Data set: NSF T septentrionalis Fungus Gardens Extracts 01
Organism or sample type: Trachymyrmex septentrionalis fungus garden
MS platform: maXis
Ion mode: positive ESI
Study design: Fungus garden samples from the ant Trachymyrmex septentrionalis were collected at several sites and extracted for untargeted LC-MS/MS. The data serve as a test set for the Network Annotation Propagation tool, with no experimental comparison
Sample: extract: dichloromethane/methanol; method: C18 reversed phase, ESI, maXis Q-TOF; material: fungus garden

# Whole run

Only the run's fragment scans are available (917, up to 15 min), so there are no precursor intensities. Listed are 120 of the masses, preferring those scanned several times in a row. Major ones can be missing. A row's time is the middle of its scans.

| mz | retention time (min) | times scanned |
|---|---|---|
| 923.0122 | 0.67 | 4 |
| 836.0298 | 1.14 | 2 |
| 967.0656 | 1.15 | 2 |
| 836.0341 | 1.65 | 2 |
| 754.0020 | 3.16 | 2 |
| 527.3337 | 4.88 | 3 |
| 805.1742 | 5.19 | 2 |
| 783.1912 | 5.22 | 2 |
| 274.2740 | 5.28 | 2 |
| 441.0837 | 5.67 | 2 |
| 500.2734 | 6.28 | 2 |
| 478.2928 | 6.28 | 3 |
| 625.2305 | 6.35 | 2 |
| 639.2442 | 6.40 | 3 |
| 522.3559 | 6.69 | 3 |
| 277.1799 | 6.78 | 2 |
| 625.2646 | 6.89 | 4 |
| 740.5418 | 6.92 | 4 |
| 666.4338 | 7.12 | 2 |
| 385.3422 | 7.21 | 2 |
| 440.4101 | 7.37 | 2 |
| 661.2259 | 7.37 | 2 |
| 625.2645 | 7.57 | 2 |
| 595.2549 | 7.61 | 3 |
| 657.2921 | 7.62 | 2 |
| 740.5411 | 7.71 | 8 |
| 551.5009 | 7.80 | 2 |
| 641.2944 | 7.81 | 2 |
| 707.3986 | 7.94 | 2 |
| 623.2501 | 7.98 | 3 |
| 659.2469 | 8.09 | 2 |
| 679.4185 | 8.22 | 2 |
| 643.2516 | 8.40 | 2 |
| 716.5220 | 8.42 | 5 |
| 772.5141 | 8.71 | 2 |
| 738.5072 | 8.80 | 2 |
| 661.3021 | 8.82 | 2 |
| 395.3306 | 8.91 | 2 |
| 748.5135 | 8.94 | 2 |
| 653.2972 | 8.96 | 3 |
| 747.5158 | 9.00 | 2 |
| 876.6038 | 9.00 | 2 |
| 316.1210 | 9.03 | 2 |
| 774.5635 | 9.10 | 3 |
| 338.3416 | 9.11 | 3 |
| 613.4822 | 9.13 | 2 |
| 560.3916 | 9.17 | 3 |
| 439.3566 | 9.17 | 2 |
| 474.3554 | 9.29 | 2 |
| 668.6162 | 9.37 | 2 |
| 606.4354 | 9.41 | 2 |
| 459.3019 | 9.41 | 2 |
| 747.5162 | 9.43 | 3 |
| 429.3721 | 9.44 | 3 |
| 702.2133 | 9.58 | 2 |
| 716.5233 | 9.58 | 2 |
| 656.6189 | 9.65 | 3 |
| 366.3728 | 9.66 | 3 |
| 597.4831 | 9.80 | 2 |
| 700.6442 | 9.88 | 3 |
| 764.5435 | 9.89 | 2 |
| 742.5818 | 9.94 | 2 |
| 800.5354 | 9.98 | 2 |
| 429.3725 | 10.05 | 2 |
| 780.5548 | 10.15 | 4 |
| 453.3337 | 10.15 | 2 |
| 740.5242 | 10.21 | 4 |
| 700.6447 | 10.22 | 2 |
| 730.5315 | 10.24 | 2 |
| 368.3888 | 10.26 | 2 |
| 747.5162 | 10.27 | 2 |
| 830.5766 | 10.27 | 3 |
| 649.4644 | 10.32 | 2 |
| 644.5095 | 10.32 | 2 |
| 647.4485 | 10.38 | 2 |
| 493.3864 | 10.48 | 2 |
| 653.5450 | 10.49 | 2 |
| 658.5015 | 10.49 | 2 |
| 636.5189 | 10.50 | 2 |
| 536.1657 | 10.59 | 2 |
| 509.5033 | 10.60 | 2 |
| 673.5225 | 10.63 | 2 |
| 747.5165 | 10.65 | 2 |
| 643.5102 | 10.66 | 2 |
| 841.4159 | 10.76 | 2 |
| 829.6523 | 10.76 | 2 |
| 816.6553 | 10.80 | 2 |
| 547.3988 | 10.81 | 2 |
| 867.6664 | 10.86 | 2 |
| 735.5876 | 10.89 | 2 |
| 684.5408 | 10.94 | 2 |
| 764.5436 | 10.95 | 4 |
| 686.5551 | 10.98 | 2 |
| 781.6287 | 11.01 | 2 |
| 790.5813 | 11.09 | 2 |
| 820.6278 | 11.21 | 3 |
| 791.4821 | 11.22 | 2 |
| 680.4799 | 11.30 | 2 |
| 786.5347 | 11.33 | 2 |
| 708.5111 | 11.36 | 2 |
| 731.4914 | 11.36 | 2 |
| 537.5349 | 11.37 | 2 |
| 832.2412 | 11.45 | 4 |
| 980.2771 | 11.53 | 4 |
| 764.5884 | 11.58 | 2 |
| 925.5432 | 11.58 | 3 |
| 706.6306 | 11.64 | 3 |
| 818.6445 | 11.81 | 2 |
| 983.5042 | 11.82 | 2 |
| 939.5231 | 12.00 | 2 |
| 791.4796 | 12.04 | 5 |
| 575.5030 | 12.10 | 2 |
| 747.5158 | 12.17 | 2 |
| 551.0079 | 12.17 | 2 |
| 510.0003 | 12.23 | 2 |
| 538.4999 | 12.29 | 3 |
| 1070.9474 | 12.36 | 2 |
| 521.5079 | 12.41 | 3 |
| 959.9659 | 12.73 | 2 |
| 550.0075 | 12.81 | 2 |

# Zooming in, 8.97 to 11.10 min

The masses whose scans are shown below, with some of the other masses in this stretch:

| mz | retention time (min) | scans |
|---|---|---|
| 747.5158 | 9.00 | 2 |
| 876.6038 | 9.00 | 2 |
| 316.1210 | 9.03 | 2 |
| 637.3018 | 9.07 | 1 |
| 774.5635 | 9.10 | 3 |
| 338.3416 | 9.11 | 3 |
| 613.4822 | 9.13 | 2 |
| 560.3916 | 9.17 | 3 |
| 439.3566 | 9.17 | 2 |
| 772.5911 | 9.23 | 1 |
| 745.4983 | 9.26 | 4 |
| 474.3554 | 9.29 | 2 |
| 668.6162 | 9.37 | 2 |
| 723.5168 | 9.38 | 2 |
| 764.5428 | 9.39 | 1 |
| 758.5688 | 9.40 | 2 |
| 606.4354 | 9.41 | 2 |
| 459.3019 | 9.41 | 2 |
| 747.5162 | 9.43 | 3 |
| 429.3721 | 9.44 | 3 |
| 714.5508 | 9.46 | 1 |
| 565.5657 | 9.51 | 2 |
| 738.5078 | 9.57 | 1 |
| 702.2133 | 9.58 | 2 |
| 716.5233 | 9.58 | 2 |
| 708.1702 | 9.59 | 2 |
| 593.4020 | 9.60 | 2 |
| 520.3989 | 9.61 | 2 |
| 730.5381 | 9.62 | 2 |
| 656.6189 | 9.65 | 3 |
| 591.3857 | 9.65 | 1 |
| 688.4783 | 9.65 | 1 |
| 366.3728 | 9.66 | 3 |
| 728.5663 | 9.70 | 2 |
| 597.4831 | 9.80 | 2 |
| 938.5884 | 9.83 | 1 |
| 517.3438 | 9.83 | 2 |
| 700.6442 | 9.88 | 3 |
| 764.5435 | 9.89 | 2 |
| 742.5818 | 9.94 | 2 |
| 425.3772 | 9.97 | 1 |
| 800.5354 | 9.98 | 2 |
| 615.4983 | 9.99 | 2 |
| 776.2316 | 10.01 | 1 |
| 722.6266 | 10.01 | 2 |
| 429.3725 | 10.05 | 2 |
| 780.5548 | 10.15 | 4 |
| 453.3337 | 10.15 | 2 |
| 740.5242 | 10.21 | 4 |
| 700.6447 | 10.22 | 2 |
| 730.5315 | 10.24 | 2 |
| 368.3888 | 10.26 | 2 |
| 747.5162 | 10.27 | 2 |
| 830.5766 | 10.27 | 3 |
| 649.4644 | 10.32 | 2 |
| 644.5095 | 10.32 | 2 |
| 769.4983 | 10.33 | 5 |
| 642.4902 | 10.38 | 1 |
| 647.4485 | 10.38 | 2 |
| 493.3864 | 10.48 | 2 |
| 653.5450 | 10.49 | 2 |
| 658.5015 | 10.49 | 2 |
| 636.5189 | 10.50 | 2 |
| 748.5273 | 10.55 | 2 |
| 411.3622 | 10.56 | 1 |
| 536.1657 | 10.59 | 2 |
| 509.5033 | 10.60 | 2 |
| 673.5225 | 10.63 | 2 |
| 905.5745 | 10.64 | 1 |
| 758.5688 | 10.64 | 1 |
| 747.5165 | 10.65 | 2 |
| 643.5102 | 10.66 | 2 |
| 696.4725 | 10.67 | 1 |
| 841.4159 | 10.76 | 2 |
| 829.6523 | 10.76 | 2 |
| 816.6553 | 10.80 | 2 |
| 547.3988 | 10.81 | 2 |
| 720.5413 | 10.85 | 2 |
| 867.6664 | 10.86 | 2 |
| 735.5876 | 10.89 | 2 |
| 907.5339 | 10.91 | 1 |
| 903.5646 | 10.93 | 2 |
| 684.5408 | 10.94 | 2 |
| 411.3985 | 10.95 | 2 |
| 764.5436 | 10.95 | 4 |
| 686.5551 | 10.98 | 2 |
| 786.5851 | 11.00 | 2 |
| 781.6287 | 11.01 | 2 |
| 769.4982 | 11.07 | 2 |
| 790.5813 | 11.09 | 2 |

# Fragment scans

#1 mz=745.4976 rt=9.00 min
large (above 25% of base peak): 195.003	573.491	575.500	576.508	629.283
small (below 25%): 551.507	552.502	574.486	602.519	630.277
Best ion formula, uncertain: C38H75NaO10P+.
Assigned peaks: m/z 195.003 C3H9NaO6P+; m/z 575.500 C35H68NaO4+ (loss of C3H7O6P)

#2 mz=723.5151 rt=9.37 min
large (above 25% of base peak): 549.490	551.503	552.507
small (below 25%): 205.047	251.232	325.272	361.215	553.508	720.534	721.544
Best ion formula, uncertain: C38H76O10P+.
Assigned peaks: m/z 205.047 C4H14O7P+; m/z 325.272 C20H37O3+; m/z 551.503 C35H67O4+ (loss of C3H9O6P)

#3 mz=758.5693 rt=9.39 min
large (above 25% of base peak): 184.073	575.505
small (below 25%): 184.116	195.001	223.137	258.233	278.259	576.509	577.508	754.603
Fragments are those of a phosphatidylcholine. Mass fits PC 34:2, C42H80NO8P, as [M+H]+.
Assigned peaks: m/z 184.073 C5H15NO4P+; m/z 575.505 C37H67O4+ (loss of C5H14NO4P)

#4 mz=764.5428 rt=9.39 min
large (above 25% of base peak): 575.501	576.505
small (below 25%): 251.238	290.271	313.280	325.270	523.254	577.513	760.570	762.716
PG 34:2, C40H75O10P, [M+NH4]+; phosphatidylglycerol (or its isomer BMP) by its class-specific fragments.
Assigned peaks: m/z 251.238 C17H31O+; m/z 575.501 C37H67O4+

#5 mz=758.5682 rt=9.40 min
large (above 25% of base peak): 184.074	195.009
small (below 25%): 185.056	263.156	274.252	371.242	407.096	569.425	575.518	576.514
PC 34:2, C42H80NO8P, [M+H]+; phosphatidylcholine by its class-specific fragments. Only the total of carbons and double bonds is known.
Assigned peaks: m/z 184.074 C5H15NO4P+; m/z 185.056 C5H14O5P+; m/z 195.009 C8H6NO3P+•; m/z 274.252 C19H32N+

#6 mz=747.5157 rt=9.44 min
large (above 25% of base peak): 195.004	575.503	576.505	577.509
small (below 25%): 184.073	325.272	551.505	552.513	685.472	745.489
Likely formula C40H75O10P ([M+H]+, ion C40H76O10P+). Class: Glycerophospholipids.
Assigned peaks: m/z 325.272 C20H37O3+; m/z 551.505 C35H67O4+ (loss of C5H9O6P); m/z 575.503 C37H67O4+ (loss of C3H9O6P)

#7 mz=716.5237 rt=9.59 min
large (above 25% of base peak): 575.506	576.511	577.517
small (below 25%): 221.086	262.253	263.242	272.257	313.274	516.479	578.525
Fragments are those of a phosphatidylethanolamine. Mass fits PE 34:2, C39H74NO8P, as [M+H]+. Only the total of carbons and double bonds is known.
Assigned peaks: m/z 262.253 C18H32N+; m/z 272.257 C16H34NO2+; m/z 313.274 C19H37O3+; m/z 516.479 C34H62NO2+; m/z 576.511 C33H71NO4P+ (loss of C6H4O4); m/z 577.517 C37H69O4+ (loss of C2H6NO4P)

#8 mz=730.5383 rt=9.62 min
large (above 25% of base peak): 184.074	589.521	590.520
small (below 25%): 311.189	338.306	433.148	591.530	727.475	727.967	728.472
Composition C40H77NO8P+; not identified further. Class: Glycerophospholipids.
Assigned peaks: m/z 184.074 C5H15NO4P+; m/z 338.306 C21H40NO2+; m/z 589.521 C38H69O4+ (loss of C2H8NO4P)

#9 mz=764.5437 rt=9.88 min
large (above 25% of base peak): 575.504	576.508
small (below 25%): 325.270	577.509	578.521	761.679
Best ion formula, uncertain: C40H79NO10P+. Class: Glycerophospholipids.
Assigned peaks: m/z 575.504 C37H67O4+

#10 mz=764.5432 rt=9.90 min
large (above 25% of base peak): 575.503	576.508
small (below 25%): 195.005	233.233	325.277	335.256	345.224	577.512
PG 34:2, C40H75O10P, [M+NH4]+; phosphatidylglycerol (or its isomer BMP) by its class-specific fragments. Sum composition; the individual chains are not resolved.
Assigned peaks: m/z 195.005 C5H8O6P+; m/z 575.503 C37H67O4+

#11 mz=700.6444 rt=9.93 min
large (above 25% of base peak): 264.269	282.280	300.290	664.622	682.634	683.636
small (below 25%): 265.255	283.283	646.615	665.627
Likely formula C42H85NO6 ([M+H]+, ion C42H86NO6+). Class: Sphingolipids.
Assigned peaks: m/z 264.269 C18H34N+; m/z 282.280 C18H36NO+; m/z 300.290 C18H38NO2+; m/z 646.615 C42H80NO3+ (loss of 3 H2O); m/z 664.622 C42H82NO4+ (loss of 2 H2O); m/z 682.634 C42H84NO5+ (loss of H2O)

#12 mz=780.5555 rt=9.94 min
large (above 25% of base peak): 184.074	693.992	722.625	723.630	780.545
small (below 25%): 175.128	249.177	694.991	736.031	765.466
Fragments are those of a phosphatidylcholine. Mass fits PC 36:5, C44H78NO8P, as [M+H]+. Only the total of carbons and double bonds is known.
Assigned peaks: m/z 184.074 C5H15NO4P+; m/z 780.545 C44H79NO8P+ (precursor)

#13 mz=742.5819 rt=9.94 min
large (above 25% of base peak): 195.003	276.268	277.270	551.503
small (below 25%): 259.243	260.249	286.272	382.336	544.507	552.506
Probably HexCer 36:2;O3, C42H79NO9, as [M+H]+.
Assigned peaks: m/z 259.243 C19H31+; m/z 260.249 C19H32+•; m/z 276.268 C19H34N+; m/z 544.507 C36H66NO2+ (loss of C6H14O7); m/z 551.503 C35H67O4+ (loss of C7H13NO5)

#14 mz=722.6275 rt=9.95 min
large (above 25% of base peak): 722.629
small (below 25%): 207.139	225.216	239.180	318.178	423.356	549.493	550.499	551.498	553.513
Composition C42H85NNaO6+; not identified further. This ion alone may not settle the call.

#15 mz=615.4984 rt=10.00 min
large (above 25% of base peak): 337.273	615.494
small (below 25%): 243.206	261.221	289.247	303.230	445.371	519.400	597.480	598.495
Composition C39H67O5+; not identified further. This scan alone may not settle the call.

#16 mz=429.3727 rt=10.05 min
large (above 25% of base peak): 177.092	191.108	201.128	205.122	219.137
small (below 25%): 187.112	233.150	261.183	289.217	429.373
Composition C29H49O2+; not identified further.

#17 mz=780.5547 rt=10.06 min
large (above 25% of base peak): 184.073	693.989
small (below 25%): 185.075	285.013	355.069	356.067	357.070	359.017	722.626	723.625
Probably PC 36:5, C44H78NO8P, as [M+H]+.

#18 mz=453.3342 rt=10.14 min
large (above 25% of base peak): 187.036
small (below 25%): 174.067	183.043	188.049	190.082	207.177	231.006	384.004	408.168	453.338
Best ion formula, uncertain: C28H46NaO3+. This ion alone may not settle the call.
Assigned peaks: m/z 174.067 C11H10O2+•; m/z 187.036 C9H8NaO3+; m/z 453.338 C28H46NaO3+ (precursor)

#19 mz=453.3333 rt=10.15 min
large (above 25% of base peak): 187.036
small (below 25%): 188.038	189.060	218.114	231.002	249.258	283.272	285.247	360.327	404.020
Composition C28H46NaO3+; not identified further. This ion alone may not settle the call.
Assigned peaks: m/z 187.036 C9H8NaO3+; m/z 249.258 C18H33+

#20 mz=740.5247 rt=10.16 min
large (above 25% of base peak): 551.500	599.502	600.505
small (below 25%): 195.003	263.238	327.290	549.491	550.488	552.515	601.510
Lipid: PE 36:4 (C41H74NO8P, [M+H]+). Sum composition; the individual chains are not resolved.
Assigned peaks: m/z 263.238 C18H31O+; m/z 327.290 C20H39O3+; m/z 549.491 C38H63NO+•; m/z 551.500 C35H67O4+ (loss of C6H8NO4P); m/z 552.515 C38H66NO+ (loss of C3H9O7P); m/z 599.502 C39H67O4+ (loss of C2H8NO4P)

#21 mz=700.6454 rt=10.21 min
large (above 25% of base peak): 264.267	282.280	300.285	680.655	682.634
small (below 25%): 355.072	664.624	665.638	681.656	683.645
Composition C42H86NO6+; not identified further. Class: Sphingolipids.
Assigned peaks: m/z 264.267 C18H34N+; m/z 282.280 C18H36NO+; m/z 664.624 C42H82NO4+ (loss of 2 H2O); m/z 682.634 C42H84NO5+ (loss of H2O)

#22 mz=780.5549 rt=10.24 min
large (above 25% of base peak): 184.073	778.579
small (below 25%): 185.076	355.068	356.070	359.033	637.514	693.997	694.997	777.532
Fragments are those of a phosphatidylcholine. Mass fits PC 36:5, C44H78NO8P, as [M+H]+.
Assigned peaks: m/z 184.073 C5H15NO4P+; m/z 637.514 C35H74O7P+ (loss of C9H5NO)

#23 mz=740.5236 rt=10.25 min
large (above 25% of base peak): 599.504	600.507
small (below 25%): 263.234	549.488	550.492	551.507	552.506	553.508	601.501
Fragments are those of a phosphatidylethanolamine. Mass fits PE 36:4, C41H74NO8P, as [M+H]+. Only the total of carbons and double bonds is known.
Assigned peaks: m/z 549.488 C35H65O4+ (loss of C6H10NO4P); m/z 551.507 C38H65NO+•; m/z 599.504 C39H67O4+ (loss of C2H8NO4P)

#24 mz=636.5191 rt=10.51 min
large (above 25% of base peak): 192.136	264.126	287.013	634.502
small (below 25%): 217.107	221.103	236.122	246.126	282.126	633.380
Best ion formula, uncertain: C38H70NO6+. This scan alone may not settle the call. Much of the strong signal is not assigned to this ion.

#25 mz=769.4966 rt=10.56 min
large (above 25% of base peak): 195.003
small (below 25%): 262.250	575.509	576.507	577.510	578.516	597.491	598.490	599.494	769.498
Likely formula C40H75O10P ([M+Na]+, ion C40H75NaO10P+). Class: Glycerophospholipids.
Assigned peaks: m/z 195.003 C3H9NaO6P+; m/z 769.498 C40H75NaO10P+ (precursor)

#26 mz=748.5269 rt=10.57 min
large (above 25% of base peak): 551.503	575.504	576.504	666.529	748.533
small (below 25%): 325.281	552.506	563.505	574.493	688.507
Best ion formula, uncertain: C43H75NO7P+. This ion alone may not settle the call.
Assigned peaks: m/z 551.503 C35H67O4+ (loss of C8H8NO3P); m/z 574.493 C33H69NO4P+ (loss of C10H6O3); m/z 575.504 C37H67O4+ (loss of C6H8NO3P); m/z 688.507 C41H71NO5P+ (loss of C2H4O2); m/z 748.533 C43H75NO7P+ (precursor)

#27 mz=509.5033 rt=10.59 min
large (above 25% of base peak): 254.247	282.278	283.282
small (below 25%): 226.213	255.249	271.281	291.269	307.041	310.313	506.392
Best ion formula, uncertain: C32H65N2O2+.
Assigned peaks: m/z 254.247 C16H32NO+; m/z 282.278 C18H36NO+

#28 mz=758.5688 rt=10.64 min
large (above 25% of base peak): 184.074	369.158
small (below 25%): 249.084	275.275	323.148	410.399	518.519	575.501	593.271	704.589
Fragments are those of a phosphatidylcholine. Mass fits PC 34:2, C42H80NO8P, as [M+H]+. Sum composition; the individual chains are not resolved.
Assigned peaks: m/z 410.399 C26H52NO2+; m/z 575.501 C37H67O4+ (loss of C5H14NO4P)

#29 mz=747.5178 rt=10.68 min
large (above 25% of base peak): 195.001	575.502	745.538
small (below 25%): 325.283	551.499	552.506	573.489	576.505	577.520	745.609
Best ion formula, uncertain: C40H76O10P+. This scan alone may not settle the call.

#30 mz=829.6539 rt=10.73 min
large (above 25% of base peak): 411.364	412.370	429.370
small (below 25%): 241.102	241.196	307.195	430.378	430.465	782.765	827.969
Likely formula C51H88O8 ([M+H]+, ion C51H89O8+). This scan alone may not settle the call.
Candidates for C51H88O8 [M+H]+, with the chance of each: CCCCCCCCCCCCCCCC(=O)OCC1OC(OC2CCC3(C)C(=CC(=O)C4C3CCC3(C)C(C(C)CCC(CC)C(C)C)CCC43)C2)C(O)C(O)C1O (0.26); not listed (0.74)
Assigned peaks: m/z 411.364 C29H47O+; m/z 412.370 C29H48O+•; m/z 430.378 C29H50O2+•

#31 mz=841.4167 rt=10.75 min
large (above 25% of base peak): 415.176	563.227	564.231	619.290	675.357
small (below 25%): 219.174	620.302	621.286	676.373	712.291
Tentatively CC(C)(C)c1cc(CCC(=O)OCC(COC(=O)CCc2ccc(O)cc2)(COC(=O)CCc2ccc(O)cc2)COC(=O)CCc2ccc(O)cc2)cc(C(C)(C)C)c1O (C49H60O12, [M+H]+). Class: Carboxylic acids and derivatives. This scan alone may not settle the call.
Candidates for C49H60O12 [M+H]+, with the chance of each: CC(C)(C)c1cc(CCC(=O)OCC(COC(=O)CCc2ccc(O)cc2)(COC(=O)CCc2ccc(O)cc2)COC(=O)CCc2ccc(O)cc2)cc(C(C)(C)C)c1O (0.58); not listed (0.42)
Assigned peaks: m/z 219.174 C15H23O+; m/z 415.176 C23H27O7+; m/z 563.227 C32H35O9+; m/z 619.290 C36H43O9+; m/z 621.286 C39H41O7+

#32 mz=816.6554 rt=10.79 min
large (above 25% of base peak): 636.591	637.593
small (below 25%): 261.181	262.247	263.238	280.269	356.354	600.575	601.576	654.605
Probably HexCer 40:1;O4, C46H89NO10, as [M+H]+.
Assigned peaks: m/z 263.238 C18H31O+; m/z 601.576 C37H77O5+; m/z 636.591 C40H78NO4+ (loss of C6H12O6); m/z 637.593 C44H77O2+; m/z 654.605 C40H80NO5+ (loss of C6H10O5)

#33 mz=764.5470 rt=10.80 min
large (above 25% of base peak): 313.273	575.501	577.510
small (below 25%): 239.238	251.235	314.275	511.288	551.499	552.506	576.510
Precursor ion composition C40H79NO10P+; no structure assigned.
Assigned peaks: m/z 239.238 C16H31O+; m/z 313.273 C19H37O3+; m/z 575.501 C37H67O4+; m/z 576.510 C33H71NO4P+ (loss of C7H8O6)

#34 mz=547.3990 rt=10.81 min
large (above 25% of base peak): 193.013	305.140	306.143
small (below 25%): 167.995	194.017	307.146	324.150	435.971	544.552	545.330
Composition C33H55O6+; not identified further. This scan alone may not settle the call.

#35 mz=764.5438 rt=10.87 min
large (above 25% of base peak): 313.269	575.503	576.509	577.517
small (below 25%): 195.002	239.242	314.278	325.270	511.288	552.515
Composition C40H79NO10P+; not identified further. Class: Glycerophospholipids.
Assigned peaks: m/z 552.515 C38H66NO+; m/z 575.503 C37H67O4+; m/z 577.517 C37H69O4+ (loss of C3H10NO6P)

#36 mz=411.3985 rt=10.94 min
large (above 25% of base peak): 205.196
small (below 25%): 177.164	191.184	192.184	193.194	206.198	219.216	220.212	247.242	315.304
Composition C30H51+; not identified further.
Assigned peaks: m/z 177.164 C13H21+; m/z 193.194 C14H25+; m/z 205.196 C15H25+; m/z 247.242 C18H31+ (loss of C12H20); m/z 315.304 C23H39+ (loss of C7H12)

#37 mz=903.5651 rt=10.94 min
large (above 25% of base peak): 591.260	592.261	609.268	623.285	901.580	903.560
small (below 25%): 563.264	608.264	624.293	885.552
Likely formula C55H74N4O7 ([M+H]+, ion C55H75N4O7+). Class: Tetrapyrroles and derivatives.
Assigned peaks: m/z 563.264 C34H35N4O4+; m/z 591.260 C35H35N4O5+; m/z 608.264 C37H38NO7+; m/z 609.268 C35H37N4O6+; m/z 623.285 C36H39N4O6+; m/z 624.293 C38H42NO7+; m/z 885.552 C55H73N4O6+ (loss of H2O); m/z 903.560 C55H75N4O7+ (precursor)

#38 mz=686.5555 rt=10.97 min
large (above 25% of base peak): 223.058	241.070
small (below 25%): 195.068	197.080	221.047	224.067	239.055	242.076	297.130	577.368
Best ion formula, uncertain: C39H76NO8+. This scan alone may not settle the call.
Assigned peaks: m/z 195.068 C13H9NO+•; m/z 197.080 C10H13O4+; m/z 224.067 C11H12O5+•; m/z 239.055 C11H11O6+; m/z 241.070 C11H13O6+

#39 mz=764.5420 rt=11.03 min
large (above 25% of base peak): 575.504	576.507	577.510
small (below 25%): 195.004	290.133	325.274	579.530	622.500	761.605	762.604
PG 34:2, C40H75O10P, [M+NH4]+; phosphatidylglycerol (or its isomer BMP) by its class-specific fragments. Only the total of carbons and double bonds is known.
Assigned peaks: m/z 325.274 C20H37O3+; m/z 575.504 C37H67O4+

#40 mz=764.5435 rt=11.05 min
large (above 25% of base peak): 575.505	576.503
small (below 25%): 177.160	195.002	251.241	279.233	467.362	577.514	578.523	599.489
phosphatidylglycerol (or its isomer BMP); PG 34:2; C40H75O10P; [M+NH4]+. Sum composition; the individual chains are not resolved.
Assigned peaks: m/z 279.233 C18H31O2+; m/z 575.505 C37H67O4+; m/z 599.489 C35H67O7+ (loss of C5H12NO3P)

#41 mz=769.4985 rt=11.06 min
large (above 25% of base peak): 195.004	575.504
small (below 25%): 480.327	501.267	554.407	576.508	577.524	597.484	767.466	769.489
Likely formula C40H75O10P ([M+Na]+, ion C40H75NaO10P+). Class: Glycerophospholipids.
Assigned peaks: m/z 195.004 C3H9NaO6P+; m/z 575.504 C37H67O4+ (loss of C3H8NaO6P); m/z 769.489 C40H75NaO10P+ (precursor)

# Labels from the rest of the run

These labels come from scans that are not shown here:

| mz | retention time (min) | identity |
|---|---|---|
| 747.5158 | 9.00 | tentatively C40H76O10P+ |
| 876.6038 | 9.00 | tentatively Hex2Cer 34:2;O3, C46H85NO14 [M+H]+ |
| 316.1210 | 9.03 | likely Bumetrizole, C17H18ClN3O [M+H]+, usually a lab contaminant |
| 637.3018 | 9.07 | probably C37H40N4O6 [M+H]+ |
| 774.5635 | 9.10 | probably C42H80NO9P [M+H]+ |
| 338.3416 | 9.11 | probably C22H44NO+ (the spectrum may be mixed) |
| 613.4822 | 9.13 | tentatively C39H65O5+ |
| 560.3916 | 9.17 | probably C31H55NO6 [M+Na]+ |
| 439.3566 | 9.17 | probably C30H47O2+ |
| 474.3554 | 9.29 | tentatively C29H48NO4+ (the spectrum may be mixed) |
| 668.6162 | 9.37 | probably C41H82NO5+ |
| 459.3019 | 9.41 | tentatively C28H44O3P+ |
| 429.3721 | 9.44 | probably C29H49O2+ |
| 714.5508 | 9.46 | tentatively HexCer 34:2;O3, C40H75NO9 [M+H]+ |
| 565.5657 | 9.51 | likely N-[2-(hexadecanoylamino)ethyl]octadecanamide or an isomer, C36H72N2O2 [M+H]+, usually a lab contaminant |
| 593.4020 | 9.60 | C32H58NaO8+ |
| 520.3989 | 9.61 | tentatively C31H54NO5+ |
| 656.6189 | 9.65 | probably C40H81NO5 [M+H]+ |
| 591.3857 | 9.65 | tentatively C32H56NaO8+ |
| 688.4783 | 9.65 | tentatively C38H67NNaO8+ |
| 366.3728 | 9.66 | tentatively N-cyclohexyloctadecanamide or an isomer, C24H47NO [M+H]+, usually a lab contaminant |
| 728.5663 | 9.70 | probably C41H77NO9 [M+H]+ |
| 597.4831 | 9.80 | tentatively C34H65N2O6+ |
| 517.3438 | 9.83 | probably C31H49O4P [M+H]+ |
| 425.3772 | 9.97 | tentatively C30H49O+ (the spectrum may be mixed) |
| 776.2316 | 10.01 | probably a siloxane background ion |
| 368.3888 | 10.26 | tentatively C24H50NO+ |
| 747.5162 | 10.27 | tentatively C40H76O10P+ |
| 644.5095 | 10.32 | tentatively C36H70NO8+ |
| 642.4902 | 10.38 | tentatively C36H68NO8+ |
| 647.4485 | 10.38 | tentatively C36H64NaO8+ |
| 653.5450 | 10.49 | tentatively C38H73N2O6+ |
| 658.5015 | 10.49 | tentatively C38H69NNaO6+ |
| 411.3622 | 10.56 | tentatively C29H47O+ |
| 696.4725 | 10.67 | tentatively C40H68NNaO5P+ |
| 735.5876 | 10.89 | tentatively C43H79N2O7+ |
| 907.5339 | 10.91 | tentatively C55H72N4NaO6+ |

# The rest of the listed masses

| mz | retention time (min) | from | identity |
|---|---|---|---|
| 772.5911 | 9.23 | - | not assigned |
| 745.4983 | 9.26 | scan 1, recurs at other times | tentatively C38H75NaO10P+ (perhaps background, or a peak's tail) |
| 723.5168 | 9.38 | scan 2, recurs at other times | tentatively C38H76O10P+ (perhaps background, or a peak's tail) |
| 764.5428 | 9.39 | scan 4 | PG 34:2 or its isomer BMP, C40H75O10P [M+NH4]+ |
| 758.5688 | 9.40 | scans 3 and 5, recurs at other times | PC 34:2, C42H80NO8P [M+H]+ (perhaps background, or a peak's tail) |
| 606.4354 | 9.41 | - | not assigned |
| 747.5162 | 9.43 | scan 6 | probably C40H75O10P [M+H]+ |
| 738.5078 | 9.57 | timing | probably [M+Na]+ of the molecule that gives 716.5233 (PE 34:2) |
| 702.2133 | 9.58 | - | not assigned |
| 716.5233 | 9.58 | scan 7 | PE 34:2, C39H74NO8P [M+H]+ |
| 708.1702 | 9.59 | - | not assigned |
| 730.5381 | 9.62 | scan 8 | C40H77NO8P+ |
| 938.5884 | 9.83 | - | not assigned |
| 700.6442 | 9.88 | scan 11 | probably C42H85NO6 [M+H]+ |
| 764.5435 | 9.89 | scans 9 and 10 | PG 34:2 or its isomer BMP, C40H75O10P [M+NH4]+ |
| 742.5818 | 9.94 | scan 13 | likely HexCer 36:2;O3, C42H79NO9 [M+H]+ |
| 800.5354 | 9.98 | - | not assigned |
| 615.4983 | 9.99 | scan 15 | probably C39H67O5+ |
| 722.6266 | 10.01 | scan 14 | probably C42H85NNaO6+ |
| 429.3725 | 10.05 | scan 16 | probably C29H49O2+ |
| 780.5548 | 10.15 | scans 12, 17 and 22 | PC 36:5, C44H78NO8P [M+H]+ |
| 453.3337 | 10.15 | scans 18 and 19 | tentatively C28H46NaO3+ |
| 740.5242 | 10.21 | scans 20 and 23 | PE 36:4, C41H74NO8P [M+H]+ |
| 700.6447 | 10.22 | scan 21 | C42H86NO6+ |
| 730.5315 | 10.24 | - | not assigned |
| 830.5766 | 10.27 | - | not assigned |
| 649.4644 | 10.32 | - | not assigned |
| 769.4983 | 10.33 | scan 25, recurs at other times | probably C40H75O10P [M+Na]+ (perhaps background, or a peak's tail) |
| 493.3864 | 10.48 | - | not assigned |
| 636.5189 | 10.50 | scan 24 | tentatively C38H70NO6+ (the spectrum may be mixed) |
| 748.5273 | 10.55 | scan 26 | tentatively C43H75NO7P+ |
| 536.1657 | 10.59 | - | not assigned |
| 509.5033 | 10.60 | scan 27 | tentatively C32H65N2O2+ |
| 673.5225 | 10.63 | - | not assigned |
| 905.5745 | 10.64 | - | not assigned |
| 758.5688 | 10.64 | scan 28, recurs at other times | PC 34:2, C42H80NO8P [M+H]+ (perhaps background, or a peak's tail) |
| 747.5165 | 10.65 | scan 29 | tentatively C40H76O10P+ |
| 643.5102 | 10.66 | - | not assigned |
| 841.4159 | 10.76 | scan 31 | tentatively CC(C)(C)c1cc(CCC(=O)OCC(COC(=O)CCc2ccc(O)cc2)(COC(=O)CCc2ccc(O)cc2)COC(=O)CCc2ccc(O)cc2)cc(C(C)(C)C)c1O, C49H60O12 [M+H]+, usually a lab contaminant |
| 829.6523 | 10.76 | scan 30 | probably C51H88O8 [M+H]+ |
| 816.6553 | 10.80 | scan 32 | likely HexCer 40:1;O4, C46H89NO10 [M+H]+ |
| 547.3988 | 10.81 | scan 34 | probably C33H55O6+ |
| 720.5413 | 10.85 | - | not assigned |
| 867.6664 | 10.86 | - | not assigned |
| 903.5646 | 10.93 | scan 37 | probably C55H74N4O7 [M+H]+ |
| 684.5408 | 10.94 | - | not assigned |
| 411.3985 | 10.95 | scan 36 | C30H51+ |
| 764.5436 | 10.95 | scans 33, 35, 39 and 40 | PG 34:2 or its isomer BMP, C40H75O10P [M+NH4]+ |
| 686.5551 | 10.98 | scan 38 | tentatively C39H76NO8+ |
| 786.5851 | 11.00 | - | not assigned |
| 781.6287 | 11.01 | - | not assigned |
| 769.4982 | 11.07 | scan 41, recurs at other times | probably C40H75O10P [M+Na]+ (perhaps background, or a peak's tail) |
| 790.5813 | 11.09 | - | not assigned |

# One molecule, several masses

- At 9.58 min, 2 masses probably come from one molecule, PE 34:2 (C39H74NO8P): 716.5233 [M+H]+ and 738.5078 [M+Na]+.